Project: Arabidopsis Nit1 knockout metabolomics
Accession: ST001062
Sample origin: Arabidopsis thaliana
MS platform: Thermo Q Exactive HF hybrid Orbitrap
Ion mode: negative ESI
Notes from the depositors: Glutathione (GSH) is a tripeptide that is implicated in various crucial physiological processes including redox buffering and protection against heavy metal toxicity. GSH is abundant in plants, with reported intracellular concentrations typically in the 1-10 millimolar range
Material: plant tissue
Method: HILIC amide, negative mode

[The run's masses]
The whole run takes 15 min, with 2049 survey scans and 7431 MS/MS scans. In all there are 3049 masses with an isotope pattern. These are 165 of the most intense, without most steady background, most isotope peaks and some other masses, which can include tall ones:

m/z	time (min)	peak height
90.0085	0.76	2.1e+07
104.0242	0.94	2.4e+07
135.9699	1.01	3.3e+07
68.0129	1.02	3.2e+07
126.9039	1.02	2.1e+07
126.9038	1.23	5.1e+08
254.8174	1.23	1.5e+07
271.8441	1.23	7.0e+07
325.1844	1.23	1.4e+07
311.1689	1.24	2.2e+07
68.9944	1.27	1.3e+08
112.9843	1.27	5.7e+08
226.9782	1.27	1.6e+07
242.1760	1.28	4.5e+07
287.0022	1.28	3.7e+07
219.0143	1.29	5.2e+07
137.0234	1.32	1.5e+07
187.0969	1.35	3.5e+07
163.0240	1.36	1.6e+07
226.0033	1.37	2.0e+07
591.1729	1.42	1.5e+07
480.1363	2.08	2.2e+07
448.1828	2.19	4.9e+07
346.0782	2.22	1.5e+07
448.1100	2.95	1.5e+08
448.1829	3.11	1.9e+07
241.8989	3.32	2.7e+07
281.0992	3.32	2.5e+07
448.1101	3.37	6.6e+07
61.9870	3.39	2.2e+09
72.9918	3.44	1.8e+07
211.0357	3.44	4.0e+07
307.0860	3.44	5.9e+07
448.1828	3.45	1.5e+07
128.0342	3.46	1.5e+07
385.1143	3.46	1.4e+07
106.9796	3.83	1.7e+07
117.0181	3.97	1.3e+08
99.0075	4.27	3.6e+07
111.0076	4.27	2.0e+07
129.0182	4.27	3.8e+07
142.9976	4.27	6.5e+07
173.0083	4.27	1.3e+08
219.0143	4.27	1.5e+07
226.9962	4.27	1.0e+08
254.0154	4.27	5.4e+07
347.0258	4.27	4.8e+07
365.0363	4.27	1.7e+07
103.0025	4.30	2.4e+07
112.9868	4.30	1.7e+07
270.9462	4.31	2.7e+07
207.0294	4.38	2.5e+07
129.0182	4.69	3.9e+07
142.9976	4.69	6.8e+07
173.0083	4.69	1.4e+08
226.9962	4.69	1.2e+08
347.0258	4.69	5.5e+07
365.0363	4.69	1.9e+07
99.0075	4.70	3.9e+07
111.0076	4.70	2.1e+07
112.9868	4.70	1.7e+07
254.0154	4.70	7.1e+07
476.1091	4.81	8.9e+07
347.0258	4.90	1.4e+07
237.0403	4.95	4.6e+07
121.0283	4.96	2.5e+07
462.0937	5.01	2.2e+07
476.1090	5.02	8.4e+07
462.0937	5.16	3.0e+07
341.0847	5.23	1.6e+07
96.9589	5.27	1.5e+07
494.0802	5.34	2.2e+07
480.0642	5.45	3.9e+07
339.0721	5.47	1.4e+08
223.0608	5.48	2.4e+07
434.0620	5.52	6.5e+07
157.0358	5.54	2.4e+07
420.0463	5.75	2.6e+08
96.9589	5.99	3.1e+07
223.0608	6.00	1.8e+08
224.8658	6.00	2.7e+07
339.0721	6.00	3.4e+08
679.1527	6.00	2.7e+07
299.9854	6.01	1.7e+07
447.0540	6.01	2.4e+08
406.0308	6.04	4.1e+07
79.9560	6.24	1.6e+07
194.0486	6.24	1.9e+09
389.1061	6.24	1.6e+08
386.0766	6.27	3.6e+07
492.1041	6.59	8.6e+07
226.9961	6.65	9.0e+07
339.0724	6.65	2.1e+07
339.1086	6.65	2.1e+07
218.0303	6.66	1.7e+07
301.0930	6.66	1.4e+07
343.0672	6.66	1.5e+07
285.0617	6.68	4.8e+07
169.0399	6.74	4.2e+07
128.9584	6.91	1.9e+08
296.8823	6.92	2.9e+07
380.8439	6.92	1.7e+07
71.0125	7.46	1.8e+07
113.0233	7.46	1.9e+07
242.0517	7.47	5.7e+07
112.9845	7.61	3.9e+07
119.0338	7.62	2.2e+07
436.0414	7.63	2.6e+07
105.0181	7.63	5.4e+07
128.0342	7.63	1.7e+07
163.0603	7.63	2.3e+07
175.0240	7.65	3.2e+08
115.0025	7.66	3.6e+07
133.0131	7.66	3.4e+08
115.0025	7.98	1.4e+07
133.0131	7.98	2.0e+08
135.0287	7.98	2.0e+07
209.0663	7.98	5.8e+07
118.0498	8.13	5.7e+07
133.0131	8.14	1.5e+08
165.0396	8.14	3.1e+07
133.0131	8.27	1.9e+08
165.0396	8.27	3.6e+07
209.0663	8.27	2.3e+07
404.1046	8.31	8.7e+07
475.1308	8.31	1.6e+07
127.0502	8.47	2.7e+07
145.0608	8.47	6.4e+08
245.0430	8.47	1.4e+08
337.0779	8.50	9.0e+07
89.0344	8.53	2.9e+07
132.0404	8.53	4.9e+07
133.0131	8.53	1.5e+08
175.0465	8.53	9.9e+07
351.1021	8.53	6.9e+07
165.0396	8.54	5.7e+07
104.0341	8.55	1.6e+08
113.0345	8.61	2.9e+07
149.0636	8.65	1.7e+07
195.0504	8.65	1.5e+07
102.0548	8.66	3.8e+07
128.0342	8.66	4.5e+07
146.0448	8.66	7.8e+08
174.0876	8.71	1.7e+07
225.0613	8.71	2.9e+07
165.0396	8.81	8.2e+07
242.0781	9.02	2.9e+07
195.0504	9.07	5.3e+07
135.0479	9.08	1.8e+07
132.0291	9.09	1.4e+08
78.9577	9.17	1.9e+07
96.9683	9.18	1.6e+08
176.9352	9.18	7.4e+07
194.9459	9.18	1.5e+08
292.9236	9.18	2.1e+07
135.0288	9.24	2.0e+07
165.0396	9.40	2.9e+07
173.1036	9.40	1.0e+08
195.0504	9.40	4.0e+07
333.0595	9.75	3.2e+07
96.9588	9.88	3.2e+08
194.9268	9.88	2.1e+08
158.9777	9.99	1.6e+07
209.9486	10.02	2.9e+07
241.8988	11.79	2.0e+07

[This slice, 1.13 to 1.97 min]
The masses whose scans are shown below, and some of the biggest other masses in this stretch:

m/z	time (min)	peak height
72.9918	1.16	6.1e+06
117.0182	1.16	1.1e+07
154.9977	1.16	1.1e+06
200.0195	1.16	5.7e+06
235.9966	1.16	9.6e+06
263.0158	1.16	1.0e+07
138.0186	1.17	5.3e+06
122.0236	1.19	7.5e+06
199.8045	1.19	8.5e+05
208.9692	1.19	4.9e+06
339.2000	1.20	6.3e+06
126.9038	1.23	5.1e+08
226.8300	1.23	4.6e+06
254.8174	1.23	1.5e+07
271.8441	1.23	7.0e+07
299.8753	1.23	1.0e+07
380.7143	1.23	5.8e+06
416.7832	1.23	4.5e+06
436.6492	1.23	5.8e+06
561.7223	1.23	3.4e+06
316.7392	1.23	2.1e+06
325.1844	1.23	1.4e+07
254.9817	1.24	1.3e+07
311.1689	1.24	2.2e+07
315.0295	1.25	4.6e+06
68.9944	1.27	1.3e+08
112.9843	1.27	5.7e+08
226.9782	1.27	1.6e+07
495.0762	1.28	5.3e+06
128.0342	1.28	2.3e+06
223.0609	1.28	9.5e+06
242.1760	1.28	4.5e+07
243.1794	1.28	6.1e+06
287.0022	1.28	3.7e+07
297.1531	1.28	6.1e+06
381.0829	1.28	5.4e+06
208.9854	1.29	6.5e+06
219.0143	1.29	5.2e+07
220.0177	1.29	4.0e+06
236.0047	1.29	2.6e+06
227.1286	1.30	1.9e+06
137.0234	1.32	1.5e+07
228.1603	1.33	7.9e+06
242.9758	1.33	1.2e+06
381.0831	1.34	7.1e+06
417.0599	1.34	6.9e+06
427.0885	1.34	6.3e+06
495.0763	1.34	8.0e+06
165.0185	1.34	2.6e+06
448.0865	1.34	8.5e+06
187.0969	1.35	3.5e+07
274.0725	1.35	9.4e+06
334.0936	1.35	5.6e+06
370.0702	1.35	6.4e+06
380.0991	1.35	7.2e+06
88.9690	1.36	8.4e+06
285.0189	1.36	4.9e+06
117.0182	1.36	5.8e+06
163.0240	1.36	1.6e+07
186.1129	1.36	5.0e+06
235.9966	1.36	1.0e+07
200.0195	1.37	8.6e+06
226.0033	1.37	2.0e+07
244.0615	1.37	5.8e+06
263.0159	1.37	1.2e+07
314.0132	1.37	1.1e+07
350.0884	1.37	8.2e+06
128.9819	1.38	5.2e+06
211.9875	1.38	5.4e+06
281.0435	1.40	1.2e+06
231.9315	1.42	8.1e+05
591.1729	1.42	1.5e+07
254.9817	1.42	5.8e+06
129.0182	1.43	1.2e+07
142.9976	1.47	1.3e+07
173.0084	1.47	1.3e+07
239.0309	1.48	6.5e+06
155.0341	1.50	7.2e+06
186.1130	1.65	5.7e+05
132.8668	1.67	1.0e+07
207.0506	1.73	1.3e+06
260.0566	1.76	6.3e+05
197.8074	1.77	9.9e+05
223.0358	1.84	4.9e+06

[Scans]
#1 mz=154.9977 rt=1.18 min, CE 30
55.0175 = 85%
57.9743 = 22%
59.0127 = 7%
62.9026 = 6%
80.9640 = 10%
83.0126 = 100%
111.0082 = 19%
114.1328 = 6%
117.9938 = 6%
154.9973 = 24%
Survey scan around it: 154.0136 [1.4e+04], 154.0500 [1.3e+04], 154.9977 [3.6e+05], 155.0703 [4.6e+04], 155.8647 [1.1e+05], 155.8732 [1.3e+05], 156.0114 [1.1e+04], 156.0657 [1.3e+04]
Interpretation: Ion C6H3O5-, likely [M-H]- of C6H4O5; structure open.
Peak assignments:
- m/z 55.0175 C3H3O-
- m/z 83.0126 C4H3O2-
- m/z 111.0082 C5H3O3-
- m/z 154.9973 C6H3O5- (precursor)

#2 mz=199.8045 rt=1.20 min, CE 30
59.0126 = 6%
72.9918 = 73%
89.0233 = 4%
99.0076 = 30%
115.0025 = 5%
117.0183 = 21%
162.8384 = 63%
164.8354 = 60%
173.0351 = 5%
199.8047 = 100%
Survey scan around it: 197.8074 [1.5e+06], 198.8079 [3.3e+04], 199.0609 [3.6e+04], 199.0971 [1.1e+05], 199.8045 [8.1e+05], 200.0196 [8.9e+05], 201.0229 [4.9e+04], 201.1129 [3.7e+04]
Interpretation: Likely inorganic or metal-containing ion. This scan alone may not settle the call. The spectrum may be mixed.

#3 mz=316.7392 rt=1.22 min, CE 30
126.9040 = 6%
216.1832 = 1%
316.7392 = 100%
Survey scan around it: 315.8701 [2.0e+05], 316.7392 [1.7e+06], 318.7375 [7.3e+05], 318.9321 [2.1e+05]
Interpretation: Likely inorganic or metal-containing ion. This scan alone may not settle the call.

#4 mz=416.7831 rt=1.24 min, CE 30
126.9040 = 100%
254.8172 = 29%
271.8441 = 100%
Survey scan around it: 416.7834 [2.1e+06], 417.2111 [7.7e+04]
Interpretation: Likely inorganic or metal-containing ion.

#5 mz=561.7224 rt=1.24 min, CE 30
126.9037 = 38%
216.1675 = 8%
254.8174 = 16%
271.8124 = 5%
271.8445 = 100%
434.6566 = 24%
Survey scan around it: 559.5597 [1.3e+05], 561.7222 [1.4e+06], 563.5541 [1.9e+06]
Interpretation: Likely inorganic or metal-containing ion.

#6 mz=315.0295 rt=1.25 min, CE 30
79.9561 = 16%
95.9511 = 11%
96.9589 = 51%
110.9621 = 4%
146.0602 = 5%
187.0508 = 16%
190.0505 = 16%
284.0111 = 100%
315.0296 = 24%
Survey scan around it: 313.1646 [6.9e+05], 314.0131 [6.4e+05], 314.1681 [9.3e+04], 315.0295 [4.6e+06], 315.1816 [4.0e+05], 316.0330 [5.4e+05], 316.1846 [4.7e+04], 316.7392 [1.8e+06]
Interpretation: Tentative composition C11H11N2O7S-.
Peak assignments:
- m/z 96.9589 HO4S-
- m/z 146.0602 C9H8NO-
- m/z 187.0508 C10H7N2O2-
- m/z 190.0505 C10H8NO3-
- m/z 315.0296 C11H11N2O7S- (precursor)

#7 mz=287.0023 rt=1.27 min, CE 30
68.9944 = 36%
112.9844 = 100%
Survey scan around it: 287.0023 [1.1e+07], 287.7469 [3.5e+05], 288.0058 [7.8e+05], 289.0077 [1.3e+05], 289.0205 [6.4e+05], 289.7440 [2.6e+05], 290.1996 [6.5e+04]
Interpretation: [M+CF3COO]- of C6H6O6; best candidate, uncertain: Dehydroascorbic acid, O=C1OC(C(O)CO)C(=O)C1=O. Another ion of the same compound would help confirm this.
Peak assignments:
- m/z 68.9944 CF3-
- m/z 112.9844 C2F3O2-

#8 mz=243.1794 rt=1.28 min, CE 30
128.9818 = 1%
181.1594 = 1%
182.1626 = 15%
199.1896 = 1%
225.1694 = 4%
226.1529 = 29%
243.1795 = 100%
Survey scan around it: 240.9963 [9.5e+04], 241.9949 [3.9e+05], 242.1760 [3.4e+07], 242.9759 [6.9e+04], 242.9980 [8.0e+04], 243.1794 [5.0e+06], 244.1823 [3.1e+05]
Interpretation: Composition C13H24NO3-; not identified further. The selected precursor is its M+1 isotope peak.

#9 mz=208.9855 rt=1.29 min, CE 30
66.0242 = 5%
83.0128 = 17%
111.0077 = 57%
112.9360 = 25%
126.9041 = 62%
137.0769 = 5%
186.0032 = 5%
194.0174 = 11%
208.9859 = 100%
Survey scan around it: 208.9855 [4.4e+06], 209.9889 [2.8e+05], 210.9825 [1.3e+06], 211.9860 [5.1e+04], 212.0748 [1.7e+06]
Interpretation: Elutes with scan 7, and together they fit one molecule, C6H6O6, as [M+CF3COO]- there and [M+Cl]- here. Going by this scan only: Neutral losses: H3PO4 to 111.0077. By mass alone: 111.0077 C5H3O3-, 83.0128 C4H3O2-. No formula scored well. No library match.

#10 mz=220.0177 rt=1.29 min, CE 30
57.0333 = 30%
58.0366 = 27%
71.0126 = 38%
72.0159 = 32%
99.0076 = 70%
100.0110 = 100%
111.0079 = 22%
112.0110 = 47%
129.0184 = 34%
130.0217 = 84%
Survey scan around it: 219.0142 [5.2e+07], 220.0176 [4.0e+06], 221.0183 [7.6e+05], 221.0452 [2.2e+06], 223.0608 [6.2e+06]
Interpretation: Composition C7H7O8-; not identified further. The selected precursor is its M+1 isotope peak.

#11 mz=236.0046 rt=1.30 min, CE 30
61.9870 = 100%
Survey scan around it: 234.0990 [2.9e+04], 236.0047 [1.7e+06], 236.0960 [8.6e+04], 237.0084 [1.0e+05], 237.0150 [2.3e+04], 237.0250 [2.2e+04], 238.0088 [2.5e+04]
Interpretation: Tentative formulas, best first: C6H6NO9- 0.68; C7H10NO4S2- 0.31. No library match.

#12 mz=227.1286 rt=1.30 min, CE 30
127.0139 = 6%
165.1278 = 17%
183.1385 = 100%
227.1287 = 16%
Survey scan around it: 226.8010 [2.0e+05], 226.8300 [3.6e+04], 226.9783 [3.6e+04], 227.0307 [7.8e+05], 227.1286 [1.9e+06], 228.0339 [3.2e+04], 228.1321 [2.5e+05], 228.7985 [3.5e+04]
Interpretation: A weak lead: FA 12:2;O2, C12H20O4, [M-H]-.
Peak assignments:
- m/z 165.1278 C11H17O-
- m/z 183.1385 C11H19O2-
- m/z 227.1287 C12H19O4- (precursor)

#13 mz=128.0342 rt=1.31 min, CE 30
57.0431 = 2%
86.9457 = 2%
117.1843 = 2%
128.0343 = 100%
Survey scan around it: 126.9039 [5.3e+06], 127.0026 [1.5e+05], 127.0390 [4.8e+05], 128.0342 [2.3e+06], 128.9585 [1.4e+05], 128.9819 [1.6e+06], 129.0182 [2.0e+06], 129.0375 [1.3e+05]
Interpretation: Tentative composition C5H6NO3-. This scan alone may not settle the call.

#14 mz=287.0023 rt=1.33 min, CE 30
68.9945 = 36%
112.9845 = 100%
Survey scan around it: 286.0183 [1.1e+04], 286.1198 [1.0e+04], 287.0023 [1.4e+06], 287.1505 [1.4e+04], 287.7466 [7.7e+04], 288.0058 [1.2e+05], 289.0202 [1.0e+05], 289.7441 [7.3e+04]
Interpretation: [M+CF3COO]- of C6H6O6; best candidate, uncertain: Dehydroascorbic acid, O=C1OC(C(O)CO)C(=O)C1=O. Another ion of the same compound would help confirm this.
Peak assignments:
- m/z 68.9945 CF3-
- m/z 112.9845 C2F3O2-

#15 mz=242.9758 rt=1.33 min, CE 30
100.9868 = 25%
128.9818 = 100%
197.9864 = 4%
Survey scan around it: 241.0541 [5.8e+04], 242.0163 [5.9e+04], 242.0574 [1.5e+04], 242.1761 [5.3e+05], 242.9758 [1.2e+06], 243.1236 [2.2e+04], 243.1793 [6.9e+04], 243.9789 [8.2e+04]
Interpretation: Likely inorganic or metal-containing ion.

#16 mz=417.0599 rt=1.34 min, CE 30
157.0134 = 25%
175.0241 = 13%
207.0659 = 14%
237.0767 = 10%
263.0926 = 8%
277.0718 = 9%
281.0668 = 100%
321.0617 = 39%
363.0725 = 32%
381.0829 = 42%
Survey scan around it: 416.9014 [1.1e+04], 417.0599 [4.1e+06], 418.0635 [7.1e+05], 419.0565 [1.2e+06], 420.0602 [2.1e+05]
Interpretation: Composition C17H18ClO10-; not identified further. Another ion of the same compound would help confirm this.

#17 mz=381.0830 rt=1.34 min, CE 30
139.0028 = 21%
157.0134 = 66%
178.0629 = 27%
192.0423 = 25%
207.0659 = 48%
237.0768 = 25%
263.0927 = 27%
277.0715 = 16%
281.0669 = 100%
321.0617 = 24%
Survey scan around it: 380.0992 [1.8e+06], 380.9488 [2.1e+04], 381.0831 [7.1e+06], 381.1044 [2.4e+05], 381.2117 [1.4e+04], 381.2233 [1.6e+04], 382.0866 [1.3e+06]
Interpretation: Comes out with scan 16, and together they fit one molecule, C17H18O10, as [M+Cl]- there and [M-H]- here. That would make the ion C17H17O10-.
Peak assignments:
- m/z 157.0134 C6H5O5-
- m/z 178.0629 C10H10O3-•
- m/z 192.0423 C10H8O4-•
- m/z 207.0659 C11H11O4-

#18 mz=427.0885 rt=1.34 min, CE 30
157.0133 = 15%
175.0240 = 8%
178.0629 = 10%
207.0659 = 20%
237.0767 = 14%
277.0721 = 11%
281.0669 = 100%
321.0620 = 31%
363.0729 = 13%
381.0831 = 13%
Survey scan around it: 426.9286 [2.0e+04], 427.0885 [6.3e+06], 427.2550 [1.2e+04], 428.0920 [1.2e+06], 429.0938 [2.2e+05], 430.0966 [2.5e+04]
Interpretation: Comes out with scan 16, and together they fit one molecule, C17H18O10, as [M+Cl]- there and [M+HCOO]- here. The ion is then C18H19O12-.

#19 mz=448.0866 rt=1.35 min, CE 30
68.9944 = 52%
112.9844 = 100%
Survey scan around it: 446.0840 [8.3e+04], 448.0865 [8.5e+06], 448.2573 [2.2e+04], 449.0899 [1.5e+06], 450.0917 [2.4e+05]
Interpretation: Tentative composition C18H17F3NO9-. Another ion of the same compound would help confirm this.
Peak assignments:
- m/z 68.9944 CF3-
- m/z 112.9844 C2F3O2-

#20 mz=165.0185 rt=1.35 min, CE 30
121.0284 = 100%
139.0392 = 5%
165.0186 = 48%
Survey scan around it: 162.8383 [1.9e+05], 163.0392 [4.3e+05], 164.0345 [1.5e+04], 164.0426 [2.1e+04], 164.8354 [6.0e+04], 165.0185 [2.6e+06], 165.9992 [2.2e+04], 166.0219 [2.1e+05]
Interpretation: Ion C8H5O4-, likely [M-H]- of C8H6O4; structure open. This scan alone may not settle the call.
Peak assignments:
- m/z 121.0284 C7H5O2-
- m/z 165.0186 C8H5O4- (precursor)

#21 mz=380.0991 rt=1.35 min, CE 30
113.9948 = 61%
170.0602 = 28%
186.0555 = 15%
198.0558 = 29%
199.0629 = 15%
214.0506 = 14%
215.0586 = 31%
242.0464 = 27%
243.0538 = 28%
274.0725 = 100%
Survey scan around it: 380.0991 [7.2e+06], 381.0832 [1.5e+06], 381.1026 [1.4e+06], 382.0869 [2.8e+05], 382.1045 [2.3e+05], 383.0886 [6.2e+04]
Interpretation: Composition C17H18NO9-; not identified further. Another ion of the same compound would help confirm this.

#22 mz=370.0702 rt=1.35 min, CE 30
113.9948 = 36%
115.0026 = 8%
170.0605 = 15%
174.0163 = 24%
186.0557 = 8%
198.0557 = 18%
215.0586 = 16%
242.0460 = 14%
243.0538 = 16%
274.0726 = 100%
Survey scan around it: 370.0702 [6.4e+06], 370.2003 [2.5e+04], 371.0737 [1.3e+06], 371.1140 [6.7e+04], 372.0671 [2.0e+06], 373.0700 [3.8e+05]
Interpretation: Elutes with scan 21, and together they fit one molecule, C16H17NO7, as [M+HCOO]- there and [M+Cl]- here. So this ion is probably C16H17ClNO7-.

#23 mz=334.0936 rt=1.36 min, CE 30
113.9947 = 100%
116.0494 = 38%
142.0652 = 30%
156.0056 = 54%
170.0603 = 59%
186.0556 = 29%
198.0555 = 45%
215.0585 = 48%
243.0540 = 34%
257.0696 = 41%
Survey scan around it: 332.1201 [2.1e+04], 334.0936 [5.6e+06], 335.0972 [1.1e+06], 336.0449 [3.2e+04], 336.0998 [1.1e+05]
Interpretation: Appears at about the same time as scan 21, and together they fit one molecule, C16H17NO7, as [M+HCOO]- there and [M-H]- here. That would make the ion C16H16NO7-.
Peak assignments:
- m/z 113.9947 C4H2O4-•
- m/z 116.0494 C8H6N-
- m/z 142.0652 C10H8N-
- m/z 156.0056 C6H4O5-•
- m/z 170.0603 C11H8NO-
- m/z 186.0556 C11H8NO2-
- m/z 198.0555 C12H8NO2-

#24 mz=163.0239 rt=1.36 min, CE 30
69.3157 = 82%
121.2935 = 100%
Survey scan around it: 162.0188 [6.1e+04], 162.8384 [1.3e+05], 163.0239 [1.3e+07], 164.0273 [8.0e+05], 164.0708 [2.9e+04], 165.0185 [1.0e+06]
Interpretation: Tentative composition C5H7O6-. Another ion of the same compound would help confirm this.

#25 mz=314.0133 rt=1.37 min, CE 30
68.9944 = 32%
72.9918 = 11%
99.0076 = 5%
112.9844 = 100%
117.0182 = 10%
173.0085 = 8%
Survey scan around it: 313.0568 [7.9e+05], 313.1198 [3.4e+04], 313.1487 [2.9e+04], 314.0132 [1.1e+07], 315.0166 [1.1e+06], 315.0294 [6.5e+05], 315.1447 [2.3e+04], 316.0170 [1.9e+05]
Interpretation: By mass alone: 99.0076 C4H3O3-, 72.9918 C2HO3-. No formula scored well. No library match.

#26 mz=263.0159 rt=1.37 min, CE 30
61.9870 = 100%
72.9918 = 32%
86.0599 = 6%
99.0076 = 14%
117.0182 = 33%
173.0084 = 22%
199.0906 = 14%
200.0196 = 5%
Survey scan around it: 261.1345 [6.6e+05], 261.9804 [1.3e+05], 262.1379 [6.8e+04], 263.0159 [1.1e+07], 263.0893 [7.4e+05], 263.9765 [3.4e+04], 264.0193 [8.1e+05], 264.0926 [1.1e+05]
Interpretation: Likely inorganic or metal-containing ion. This scan alone may not settle the call.

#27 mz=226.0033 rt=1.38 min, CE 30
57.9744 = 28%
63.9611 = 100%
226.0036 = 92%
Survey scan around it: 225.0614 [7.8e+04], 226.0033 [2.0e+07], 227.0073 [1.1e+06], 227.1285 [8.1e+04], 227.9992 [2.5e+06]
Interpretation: Tentative formulas, best first: C5H8NO7S- 0.18. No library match.

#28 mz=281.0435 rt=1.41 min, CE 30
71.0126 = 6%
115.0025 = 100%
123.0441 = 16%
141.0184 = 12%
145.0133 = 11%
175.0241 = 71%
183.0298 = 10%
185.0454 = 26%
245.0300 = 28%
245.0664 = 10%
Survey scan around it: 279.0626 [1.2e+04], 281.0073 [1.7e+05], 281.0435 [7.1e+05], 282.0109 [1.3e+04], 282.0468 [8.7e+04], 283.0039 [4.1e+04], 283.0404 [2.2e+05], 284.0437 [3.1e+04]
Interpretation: By mass alone: 115.0025 C4H3O4-, 71.0126 C3H3O2-. No formula scored well. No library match.

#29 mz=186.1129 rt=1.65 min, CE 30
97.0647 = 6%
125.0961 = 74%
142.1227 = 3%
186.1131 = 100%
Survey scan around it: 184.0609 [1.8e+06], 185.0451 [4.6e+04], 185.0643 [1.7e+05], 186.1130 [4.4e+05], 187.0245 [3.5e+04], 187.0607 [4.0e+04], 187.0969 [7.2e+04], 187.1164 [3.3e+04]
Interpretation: [M-H]- of C9H17NO3; a weak lead is 9-amino-9-oxononanoic acid, NC(=O)CCCCCCCC(=O)O or something close to it.
Possible structures for C9H17NO3 [M-H]- (probability):
- 9-amino-9-oxononanoic acid, NC(=O)CCCCCCCC(=O)O, p=36%
- 8-amino-2-methyl-8-oxooctanoic acid, CC(CCCCCC(N)=O)C(=O)O, p=4%
- none of these, p=60%
Peak assignments:
- m/z 97.0647 C6H9O-
- m/z 125.0961 C8H13O-
- m/z 142.1227 C8H16NO-
- m/z 186.1131 C9H16NO3- (precursor)

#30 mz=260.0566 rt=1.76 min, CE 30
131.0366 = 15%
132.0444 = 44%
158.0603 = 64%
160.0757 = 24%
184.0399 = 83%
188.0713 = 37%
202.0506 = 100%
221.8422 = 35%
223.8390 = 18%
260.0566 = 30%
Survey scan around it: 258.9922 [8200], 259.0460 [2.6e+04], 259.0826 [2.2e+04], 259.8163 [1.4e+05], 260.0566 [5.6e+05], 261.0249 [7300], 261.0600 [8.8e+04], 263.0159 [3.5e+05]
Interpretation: Ion C13H10NO5-, likely [M-H]- of C13H11NO5; structure open.
Peak assignments:
- m/z 131.0366 C8H5NO-•
- m/z 132.0444 C8H6NO-
- m/z 158.0603 C10H8NO-
- m/z 160.0757 C10H10NO-
- m/z 184.0399 C11H6NO2-
- m/z 188.0713 C11H10NO2-
- m/z 202.0506 C11H8NO3-
- m/z 260.0566 C13H10NO5- (precursor)

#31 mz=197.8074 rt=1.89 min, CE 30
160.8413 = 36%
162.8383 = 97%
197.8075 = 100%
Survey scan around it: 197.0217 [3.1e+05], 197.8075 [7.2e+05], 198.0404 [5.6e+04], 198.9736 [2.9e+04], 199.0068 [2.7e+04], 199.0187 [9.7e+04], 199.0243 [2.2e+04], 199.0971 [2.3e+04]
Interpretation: Likely inorganic or metal-containing ion.

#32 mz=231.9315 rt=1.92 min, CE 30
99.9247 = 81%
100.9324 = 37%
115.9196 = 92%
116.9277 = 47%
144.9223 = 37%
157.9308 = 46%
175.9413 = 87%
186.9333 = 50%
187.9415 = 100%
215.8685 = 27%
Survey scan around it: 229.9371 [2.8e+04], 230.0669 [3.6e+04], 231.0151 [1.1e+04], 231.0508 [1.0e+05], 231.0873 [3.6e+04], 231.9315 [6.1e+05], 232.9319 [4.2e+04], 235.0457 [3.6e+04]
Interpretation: Likely inorganic or metal-containing ion.

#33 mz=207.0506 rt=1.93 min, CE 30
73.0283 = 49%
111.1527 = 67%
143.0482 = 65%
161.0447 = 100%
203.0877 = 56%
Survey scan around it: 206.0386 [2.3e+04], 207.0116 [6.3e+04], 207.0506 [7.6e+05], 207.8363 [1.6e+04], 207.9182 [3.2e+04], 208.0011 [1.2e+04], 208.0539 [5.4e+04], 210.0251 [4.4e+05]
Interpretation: Composition C7H11O7-; not identified further.

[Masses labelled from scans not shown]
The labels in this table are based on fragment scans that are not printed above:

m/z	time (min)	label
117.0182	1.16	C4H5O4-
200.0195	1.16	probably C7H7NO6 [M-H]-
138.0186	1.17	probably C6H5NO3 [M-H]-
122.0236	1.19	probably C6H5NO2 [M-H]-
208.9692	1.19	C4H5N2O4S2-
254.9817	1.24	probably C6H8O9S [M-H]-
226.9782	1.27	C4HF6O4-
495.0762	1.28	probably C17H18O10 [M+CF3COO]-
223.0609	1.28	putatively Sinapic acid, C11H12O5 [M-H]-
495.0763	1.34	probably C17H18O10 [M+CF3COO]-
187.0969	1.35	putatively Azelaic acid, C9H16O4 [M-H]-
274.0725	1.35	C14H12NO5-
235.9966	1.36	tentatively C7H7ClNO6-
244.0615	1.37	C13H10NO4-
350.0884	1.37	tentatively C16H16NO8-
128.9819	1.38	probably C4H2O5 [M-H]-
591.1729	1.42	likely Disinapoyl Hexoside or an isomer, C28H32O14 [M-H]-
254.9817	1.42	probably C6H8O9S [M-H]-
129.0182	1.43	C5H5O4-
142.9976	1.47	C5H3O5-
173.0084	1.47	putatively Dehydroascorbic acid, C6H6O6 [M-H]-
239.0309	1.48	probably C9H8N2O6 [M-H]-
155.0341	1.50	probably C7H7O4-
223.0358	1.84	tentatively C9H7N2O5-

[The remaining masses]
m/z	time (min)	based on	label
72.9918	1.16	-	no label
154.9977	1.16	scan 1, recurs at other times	probably C6H4O5 [M-H]- (perhaps background, or a peak's tail)
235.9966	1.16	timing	probably [M+Cl]- of the molecule that gives 200.0195 (C7H7NO6)
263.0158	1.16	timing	probably [M+NO3]- of the molecule that gives 200.0195 (C7H7NO6)
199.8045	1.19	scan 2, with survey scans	probably an isotope peak of 197.8074
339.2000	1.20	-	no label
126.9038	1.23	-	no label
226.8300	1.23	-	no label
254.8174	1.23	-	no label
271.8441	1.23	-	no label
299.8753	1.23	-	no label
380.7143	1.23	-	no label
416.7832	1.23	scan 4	probably an inorganic or metal-containing ion
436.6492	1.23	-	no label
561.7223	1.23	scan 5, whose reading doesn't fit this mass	no label
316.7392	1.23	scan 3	probably an inorganic or metal-containing ion
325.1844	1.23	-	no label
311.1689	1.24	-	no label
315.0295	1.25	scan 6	tentatively C11H11N2O7S-
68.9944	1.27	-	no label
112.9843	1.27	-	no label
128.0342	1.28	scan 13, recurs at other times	tentatively C5H6NO3- (perhaps background, or a peak's tail)
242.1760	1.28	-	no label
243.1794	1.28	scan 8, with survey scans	probably an isotope peak of 242.1760
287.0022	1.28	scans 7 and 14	tentatively Dehydroascorbic acid, C6H6O6 [M+CF3COO]-
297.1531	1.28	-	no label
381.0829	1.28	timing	probably [M-H]- of the molecule that gives 495.0762 (C17H18O10)
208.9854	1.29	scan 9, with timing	probably [M+Cl]- of the molecule that gives 287.0022 (tentatively Dehydroascorbic acid)
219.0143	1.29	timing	probably [M+HCOO]- of the molecule that gives 287.0022 (tentatively Dehydroascorbic acid)
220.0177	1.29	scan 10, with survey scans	probably an isotope peak of 219.0143
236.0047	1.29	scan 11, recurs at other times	no label (perhaps background, or a peak's tail)
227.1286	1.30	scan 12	tentatively FA 12:2;O2, C12H20O4 [M-H]-
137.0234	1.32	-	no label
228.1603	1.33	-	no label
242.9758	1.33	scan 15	probably an inorganic or metal-containing ion
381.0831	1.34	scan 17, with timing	probably [M-H]- of the molecule that gives 495.0763 (C17H18O10)
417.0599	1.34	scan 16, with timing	probably [M+Cl]- of the molecule that gives 495.0763 (C17H18O10)
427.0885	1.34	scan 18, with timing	probably [M+HCOO]- of the molecule that gives 495.0763 (C17H18O10)
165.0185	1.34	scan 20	probably C8H6O4 [M-H]-
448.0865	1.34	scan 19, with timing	tentatively C18H17F3NO9-, though it may just be [M+HCOO+HCOONa]- of the molecule that gives 380.0991 (C16H17NO7)
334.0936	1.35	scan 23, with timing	probably [M-H]- of the molecule that gives 380.0991 (C16H17NO7)
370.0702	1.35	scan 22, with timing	probably [M+Cl]- of the molecule that gives 380.0991 (C16H17NO7)
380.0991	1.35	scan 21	probably C17H18NO9-, which with 334.0936 and 370.0702 fits [M+HCOO]- of C16H17NO7
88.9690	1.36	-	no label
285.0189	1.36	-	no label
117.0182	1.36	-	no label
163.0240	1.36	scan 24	tentatively C5H7O6-
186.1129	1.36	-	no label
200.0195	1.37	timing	probably [M-H]- of the molecule that gives 235.9966 (tentatively C7H7NO6)
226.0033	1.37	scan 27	no label
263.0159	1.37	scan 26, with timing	probably [M+NO3]- of the molecule that gives 235.9966 (tentatively C7H7NO6)
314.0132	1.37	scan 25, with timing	probably [M+CF3COO]- of the molecule that gives 235.9966 (tentatively C7H7NO6)
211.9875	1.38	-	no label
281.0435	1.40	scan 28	no label
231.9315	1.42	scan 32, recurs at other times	probably an inorganic or metal-containing ion (perhaps background, or a peak's tail)
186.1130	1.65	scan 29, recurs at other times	tentatively 9-amino-9-oxononanoic acid or an isomer, C9H17NO3 [M-H]- (perhaps background, or a peak's tail)
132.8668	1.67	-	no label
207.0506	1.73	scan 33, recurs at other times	probably C7H11O7- (perhaps background, or a peak's tail)
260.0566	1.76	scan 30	probably C13H11NO5 [M-H]-
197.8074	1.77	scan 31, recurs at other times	probably an inorganic or metal-containing ion (perhaps background, or a peak's tail)

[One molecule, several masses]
- At 1.16 min, 3 masses probably come from one molecule, C7H7NO6: 200.0195 [M-H]-, 235.9966 [M+Cl]- and 263.0158 [M+NO3]-.
- At 1.28 min, 2 masses probably come from one molecule, C17H18O10: 495.0762 [M+CF3COO]- and 381.0829 [M-H]-.
- At 1.28 min, 3 masses probably come from one molecule, tentatively Dehydroascorbic acid (C6H6O6): 287.0022 [M+CF3COO]-, 219.0143 [M+HCOO]- and 208.9854 [M+Cl]-.
- At 1.34 min, 4 masses probably come from one molecule, C17H18O10: 495.0763 [M+CF3COO]-, 381.0831 [M-H]-, 427.0885 [M+HCOO]- and 417.0599 [M+Cl]-.
- At 1.35 min, 3 masses probably come from one molecule, C16H17NO7: 380.0991 [M+HCOO]-, 334.0936 [M-H]- and 370.0702 [M+Cl]-.
- At 1.36 min, 4 masses probably come from one molecule, C7H7NO6: 235.9966 [M+Cl]-, 200.0195 [M-H]-, 263.0159 [M+NO3]- and 314.0132 [M+CF3COO]-.